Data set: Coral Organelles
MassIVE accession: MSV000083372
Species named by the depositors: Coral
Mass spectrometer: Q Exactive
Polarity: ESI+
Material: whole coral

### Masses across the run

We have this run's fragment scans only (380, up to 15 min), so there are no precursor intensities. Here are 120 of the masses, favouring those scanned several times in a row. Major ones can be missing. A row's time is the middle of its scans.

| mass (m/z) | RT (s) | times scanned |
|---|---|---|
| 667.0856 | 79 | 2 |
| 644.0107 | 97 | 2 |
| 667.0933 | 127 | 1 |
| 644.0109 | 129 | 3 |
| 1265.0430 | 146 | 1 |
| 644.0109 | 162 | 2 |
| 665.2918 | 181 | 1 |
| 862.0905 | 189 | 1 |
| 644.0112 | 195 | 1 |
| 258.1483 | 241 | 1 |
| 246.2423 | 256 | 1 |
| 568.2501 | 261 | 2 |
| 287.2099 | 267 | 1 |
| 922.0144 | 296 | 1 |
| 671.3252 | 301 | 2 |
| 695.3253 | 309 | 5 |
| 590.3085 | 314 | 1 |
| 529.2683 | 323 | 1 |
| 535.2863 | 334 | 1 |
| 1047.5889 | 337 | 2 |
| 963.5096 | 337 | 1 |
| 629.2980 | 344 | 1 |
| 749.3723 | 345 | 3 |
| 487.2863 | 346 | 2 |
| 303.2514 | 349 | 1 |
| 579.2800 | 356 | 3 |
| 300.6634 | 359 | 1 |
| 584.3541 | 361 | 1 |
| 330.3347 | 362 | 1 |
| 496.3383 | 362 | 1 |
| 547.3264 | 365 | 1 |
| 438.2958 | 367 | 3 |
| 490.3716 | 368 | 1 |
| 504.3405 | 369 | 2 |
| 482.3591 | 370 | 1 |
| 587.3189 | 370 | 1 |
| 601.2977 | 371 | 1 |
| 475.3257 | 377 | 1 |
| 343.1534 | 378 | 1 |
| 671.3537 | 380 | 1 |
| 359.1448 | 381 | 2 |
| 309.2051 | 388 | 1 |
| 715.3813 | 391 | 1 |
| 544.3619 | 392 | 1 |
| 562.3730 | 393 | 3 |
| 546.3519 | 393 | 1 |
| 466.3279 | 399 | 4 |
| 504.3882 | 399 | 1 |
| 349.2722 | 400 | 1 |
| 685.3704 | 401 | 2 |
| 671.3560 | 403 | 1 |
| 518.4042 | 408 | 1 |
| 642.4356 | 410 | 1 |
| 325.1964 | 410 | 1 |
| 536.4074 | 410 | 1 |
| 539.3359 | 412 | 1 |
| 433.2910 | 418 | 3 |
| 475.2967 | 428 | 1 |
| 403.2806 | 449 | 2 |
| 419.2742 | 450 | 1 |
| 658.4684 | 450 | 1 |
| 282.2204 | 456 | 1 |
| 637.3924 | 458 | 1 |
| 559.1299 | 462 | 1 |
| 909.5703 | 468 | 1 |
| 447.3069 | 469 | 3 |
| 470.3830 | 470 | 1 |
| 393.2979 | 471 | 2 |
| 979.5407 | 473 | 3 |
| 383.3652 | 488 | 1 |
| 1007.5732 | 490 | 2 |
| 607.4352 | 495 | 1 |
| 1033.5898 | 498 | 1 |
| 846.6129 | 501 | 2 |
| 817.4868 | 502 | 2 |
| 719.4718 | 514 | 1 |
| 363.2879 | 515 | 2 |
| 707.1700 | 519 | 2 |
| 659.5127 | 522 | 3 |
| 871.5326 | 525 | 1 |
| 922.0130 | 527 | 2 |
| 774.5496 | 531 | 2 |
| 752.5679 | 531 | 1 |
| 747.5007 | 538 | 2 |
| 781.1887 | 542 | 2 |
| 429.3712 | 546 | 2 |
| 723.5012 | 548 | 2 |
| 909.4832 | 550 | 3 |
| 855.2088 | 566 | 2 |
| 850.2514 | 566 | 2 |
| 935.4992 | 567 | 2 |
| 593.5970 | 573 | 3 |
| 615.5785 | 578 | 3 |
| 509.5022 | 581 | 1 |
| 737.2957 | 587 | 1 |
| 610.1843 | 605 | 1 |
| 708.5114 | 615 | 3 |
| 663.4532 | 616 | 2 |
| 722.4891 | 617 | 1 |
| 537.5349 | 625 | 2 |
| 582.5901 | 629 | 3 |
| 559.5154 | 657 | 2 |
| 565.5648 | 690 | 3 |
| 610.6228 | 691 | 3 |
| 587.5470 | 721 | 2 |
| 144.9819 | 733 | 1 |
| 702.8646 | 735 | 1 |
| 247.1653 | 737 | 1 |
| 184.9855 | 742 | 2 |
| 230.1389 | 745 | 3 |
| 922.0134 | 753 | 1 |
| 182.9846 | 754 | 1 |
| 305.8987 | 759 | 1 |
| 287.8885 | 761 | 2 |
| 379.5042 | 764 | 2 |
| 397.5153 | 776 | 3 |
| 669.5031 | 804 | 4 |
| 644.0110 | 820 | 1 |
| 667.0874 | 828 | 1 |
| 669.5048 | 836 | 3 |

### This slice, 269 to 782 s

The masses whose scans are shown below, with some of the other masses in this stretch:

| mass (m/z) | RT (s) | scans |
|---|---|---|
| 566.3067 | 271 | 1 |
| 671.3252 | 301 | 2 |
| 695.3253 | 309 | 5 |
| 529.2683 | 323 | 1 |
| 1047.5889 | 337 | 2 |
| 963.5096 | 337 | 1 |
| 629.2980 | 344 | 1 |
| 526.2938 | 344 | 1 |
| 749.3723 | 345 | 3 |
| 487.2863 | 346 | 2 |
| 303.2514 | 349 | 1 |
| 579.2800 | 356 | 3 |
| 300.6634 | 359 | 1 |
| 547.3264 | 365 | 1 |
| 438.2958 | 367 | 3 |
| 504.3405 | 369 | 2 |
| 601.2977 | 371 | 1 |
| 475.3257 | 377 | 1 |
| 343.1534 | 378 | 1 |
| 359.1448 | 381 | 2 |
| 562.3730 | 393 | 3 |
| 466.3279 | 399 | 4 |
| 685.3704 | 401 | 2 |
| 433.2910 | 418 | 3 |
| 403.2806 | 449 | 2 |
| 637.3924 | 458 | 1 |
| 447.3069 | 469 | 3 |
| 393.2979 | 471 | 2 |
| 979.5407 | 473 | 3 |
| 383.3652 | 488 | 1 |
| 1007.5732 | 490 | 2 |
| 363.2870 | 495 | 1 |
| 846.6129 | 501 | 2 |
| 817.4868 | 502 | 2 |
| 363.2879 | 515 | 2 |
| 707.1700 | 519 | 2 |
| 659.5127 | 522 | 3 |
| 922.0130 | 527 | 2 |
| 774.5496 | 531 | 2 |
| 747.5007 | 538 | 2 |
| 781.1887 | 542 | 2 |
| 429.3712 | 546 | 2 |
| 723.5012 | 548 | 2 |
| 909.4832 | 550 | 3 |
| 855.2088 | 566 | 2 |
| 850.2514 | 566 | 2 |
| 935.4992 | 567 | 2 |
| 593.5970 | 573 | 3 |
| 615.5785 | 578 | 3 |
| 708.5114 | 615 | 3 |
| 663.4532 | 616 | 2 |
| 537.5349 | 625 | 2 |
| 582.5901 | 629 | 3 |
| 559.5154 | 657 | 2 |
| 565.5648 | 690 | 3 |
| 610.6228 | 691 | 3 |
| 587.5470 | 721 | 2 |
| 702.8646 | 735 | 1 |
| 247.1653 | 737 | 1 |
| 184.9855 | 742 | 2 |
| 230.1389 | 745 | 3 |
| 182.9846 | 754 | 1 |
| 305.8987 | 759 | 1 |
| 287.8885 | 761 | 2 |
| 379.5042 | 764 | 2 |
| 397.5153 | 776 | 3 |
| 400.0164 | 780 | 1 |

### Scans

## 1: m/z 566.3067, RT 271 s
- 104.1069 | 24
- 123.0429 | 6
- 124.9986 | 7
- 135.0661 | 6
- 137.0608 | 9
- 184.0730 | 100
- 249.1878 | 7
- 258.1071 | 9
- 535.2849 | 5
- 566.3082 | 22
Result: Tentative composition C26H49NO10P+. Confidence 0.63.
Assigned peaks:
104.1069: C5H14NO+
135.0661: C5H11O4+
184.0730: C5H15NO4P+
566.3082: C26H49NO10P+ precursor

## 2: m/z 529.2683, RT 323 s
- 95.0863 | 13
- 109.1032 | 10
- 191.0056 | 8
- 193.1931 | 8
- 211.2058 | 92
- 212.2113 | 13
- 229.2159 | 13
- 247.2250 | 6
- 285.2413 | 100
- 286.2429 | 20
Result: The ion is C23H45O11S+.

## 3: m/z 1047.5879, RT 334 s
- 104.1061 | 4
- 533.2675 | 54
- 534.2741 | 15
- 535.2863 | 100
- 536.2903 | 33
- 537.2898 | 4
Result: Tentative composition C54H88NaO18+. Some main peaks are unassigned, so the spectrum may be mixed.

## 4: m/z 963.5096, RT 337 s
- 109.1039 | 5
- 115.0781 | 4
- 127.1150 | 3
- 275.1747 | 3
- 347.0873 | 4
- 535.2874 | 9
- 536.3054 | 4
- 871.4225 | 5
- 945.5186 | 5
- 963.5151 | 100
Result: No confident formula. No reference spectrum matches.

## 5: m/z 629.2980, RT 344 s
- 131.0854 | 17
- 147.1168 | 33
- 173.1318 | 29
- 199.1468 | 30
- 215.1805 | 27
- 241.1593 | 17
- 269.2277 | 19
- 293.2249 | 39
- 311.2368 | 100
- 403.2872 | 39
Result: Fragments with one fitting formula: 147.1168 C11H15+, 131.0854 C10H11+. No confident formula. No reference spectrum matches.

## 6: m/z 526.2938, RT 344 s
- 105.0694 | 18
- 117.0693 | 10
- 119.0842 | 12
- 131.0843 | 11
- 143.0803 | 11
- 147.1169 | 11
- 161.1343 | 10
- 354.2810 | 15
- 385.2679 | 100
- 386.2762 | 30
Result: The ion is C27H45NO7P+.

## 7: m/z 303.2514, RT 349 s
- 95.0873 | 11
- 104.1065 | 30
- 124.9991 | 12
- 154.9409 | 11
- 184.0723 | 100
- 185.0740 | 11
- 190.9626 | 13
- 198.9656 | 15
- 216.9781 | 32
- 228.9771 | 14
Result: No confident formula. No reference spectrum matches.

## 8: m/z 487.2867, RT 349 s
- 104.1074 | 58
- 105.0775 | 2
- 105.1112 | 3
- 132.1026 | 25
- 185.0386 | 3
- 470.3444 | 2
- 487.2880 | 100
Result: Fragments with one fitting formula: 132.1026 C6H14NO2+, 104.1074 C5H14NO+. Often a marker: 104.1074 (choline); isomers are possible. No confident formula. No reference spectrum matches.

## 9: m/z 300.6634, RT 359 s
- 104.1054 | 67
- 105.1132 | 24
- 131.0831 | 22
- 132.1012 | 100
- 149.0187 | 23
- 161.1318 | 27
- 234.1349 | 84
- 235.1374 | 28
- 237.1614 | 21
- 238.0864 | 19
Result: No confident formula. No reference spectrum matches.

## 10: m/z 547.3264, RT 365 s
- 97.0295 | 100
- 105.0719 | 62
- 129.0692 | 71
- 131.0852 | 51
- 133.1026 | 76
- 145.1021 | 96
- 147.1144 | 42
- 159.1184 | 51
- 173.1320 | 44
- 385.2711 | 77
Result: Tentative composition C31H47O8+.

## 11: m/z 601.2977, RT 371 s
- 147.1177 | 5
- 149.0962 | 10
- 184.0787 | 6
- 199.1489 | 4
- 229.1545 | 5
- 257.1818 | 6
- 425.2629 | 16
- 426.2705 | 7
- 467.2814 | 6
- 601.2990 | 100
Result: Tentative composition C31H46NaO10+. Another ion of the same compound would help confirm this.

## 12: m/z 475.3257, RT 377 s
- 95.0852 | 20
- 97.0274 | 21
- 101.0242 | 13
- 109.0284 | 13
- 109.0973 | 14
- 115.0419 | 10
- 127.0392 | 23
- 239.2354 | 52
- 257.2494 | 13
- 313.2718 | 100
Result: Precursor loses C6H10O5 to 313.2718. Fragments with one fitting formula: 127.0392 C6H7O3+, 109.0284 C6H5O2+, 95.0852 C7H11+. No confident formula. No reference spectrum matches.

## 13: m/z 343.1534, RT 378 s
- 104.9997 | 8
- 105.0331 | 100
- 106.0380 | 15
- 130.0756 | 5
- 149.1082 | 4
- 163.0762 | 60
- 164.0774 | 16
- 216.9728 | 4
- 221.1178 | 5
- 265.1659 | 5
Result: Tentative composition C20H23O5+. This scan alone may not settle the call. Confidence 0.89.
Assigned peaks:
105.0331: C7H5O+
163.0762: C10H11O2+
221.1178: C13H17O3+

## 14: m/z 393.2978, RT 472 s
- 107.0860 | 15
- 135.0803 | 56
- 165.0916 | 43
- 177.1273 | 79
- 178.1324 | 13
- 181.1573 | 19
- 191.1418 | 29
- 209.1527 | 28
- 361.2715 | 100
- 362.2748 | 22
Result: Precursor loses CH4O to 361.2715. Fragments with one fitting formula: 165.0916 C10H13O2+, 135.0803 C9H11O+, 107.0860 C8H11+. No confident formula. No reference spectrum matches.

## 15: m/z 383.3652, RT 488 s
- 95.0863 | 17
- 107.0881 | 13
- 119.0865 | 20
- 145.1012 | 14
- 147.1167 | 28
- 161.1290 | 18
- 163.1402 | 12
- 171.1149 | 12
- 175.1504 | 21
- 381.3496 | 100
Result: Tentative composition C26H48Na+.

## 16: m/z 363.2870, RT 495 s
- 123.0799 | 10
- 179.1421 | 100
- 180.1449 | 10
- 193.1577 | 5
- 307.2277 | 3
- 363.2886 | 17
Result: No confident formula. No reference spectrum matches.

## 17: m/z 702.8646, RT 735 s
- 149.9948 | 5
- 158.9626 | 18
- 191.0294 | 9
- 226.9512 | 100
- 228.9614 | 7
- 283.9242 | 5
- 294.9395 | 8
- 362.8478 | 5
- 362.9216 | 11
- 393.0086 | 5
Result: Likely salt cluster ion. Confidence 0.64.

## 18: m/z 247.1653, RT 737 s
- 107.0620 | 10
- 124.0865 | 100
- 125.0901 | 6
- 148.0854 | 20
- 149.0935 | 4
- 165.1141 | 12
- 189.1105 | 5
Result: Tentative composition C11H23N2O4+. This scan alone may not settle the call. Some main peaks are unassigned, so the spectrum may be mixed.

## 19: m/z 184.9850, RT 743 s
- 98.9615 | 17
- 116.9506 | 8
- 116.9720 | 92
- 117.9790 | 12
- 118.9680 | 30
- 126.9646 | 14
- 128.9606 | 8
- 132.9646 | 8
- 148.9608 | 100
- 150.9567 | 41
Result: Likely inorganic or metal-containing ion. Confidence 0.80.

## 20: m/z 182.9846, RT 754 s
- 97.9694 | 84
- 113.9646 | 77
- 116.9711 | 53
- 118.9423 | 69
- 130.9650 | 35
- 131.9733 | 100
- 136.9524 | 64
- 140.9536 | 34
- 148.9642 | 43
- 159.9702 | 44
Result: Likely inorganic or metal-containing ion. Confidence 0.80.

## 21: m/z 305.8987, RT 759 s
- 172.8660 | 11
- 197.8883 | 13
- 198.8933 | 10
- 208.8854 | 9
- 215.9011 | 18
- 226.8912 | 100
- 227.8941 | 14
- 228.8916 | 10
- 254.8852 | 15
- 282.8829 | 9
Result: Likely inorganic or metal-containing ion. Confidence 0.65.

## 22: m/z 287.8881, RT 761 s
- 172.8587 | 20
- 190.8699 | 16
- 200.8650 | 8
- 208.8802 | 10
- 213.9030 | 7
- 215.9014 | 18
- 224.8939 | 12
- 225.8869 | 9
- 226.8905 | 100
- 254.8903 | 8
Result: Likely inorganic or metal-containing ion. Confidence 0.80.

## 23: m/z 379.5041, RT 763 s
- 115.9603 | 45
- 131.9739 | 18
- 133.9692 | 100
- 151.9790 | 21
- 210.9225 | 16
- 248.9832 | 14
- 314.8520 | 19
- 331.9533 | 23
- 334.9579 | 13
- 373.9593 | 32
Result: Likely inorganic or metal-containing ion. Confidence 0.65.

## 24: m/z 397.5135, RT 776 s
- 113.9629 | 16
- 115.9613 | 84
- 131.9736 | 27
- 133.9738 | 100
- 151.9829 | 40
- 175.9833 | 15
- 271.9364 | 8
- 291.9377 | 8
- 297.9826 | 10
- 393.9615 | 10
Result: Likely inorganic or metal-containing ion. This scan alone may not settle the call. Confidence 0.77.

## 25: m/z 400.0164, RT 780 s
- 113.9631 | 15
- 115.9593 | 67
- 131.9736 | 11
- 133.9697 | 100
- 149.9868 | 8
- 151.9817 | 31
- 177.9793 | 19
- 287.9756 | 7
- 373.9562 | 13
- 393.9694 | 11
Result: Likely inorganic or metal-containing ion. Confidence 0.80.

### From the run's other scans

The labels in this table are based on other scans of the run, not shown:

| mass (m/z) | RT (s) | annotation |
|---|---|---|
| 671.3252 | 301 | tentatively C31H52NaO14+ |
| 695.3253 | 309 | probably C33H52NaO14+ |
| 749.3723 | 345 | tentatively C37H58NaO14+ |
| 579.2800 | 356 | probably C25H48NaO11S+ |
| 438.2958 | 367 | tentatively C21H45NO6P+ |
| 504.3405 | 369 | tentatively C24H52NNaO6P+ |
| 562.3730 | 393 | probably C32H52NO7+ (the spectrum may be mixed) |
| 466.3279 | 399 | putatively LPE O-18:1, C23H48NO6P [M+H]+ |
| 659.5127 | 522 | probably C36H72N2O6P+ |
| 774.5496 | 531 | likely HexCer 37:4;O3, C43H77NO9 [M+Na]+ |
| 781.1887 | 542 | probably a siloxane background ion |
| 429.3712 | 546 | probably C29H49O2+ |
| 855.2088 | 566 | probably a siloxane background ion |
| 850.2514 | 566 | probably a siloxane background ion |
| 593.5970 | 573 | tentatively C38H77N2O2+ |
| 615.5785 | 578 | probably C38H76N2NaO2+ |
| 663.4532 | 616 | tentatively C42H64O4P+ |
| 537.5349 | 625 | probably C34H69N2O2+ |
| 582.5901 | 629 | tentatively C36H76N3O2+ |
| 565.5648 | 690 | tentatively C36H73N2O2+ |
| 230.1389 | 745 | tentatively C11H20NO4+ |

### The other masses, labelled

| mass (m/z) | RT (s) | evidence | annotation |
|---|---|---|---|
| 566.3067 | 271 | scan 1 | tentatively C26H49NO10P+ |
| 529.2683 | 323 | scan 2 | probably C23H45O11S+ |
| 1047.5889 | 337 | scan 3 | tentatively C54H88NaO18+ (the spectrum may be mixed) |
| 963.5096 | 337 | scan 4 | unknown |
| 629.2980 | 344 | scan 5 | unknown |
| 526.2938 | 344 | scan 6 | probably C27H45NO7P+ |
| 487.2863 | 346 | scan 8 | unknown |
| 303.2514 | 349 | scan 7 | unknown |
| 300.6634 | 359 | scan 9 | unknown |
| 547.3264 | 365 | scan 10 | tentatively C31H47O8+ |
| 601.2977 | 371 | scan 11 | tentatively C31H46NaO10+ |
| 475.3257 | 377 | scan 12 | unknown |
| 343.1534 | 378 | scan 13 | tentatively C20H23O5+ |
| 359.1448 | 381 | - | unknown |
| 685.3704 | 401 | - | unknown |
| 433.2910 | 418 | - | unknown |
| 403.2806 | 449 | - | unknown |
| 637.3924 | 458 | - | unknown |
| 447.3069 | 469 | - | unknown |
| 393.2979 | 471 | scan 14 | unknown |
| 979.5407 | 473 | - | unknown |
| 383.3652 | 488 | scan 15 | tentatively C26H48Na+ |
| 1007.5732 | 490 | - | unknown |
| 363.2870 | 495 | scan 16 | unknown |
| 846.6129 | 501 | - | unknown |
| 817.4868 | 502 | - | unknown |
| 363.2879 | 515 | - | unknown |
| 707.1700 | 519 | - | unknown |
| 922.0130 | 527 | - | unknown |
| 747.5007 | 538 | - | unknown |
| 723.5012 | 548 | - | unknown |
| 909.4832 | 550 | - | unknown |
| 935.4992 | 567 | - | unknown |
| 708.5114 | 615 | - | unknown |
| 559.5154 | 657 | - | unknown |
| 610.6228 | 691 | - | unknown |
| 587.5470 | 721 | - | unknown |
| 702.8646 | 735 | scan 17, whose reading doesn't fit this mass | unknown |
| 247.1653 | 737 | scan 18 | tentatively C11H23N2O4+ (the spectrum may be mixed) |
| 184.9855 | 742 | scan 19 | probably an inorganic or metal-containing ion |
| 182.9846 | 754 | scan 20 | probably an inorganic or metal-containing ion |
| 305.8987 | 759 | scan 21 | probably an inorganic or metal-containing ion |
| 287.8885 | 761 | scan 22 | probably an inorganic or metal-containing ion |
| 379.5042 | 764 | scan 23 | probably an inorganic or metal-containing ion |
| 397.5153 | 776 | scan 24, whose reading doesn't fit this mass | unknown |
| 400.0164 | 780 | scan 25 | probably an inorganic or metal-containing ion |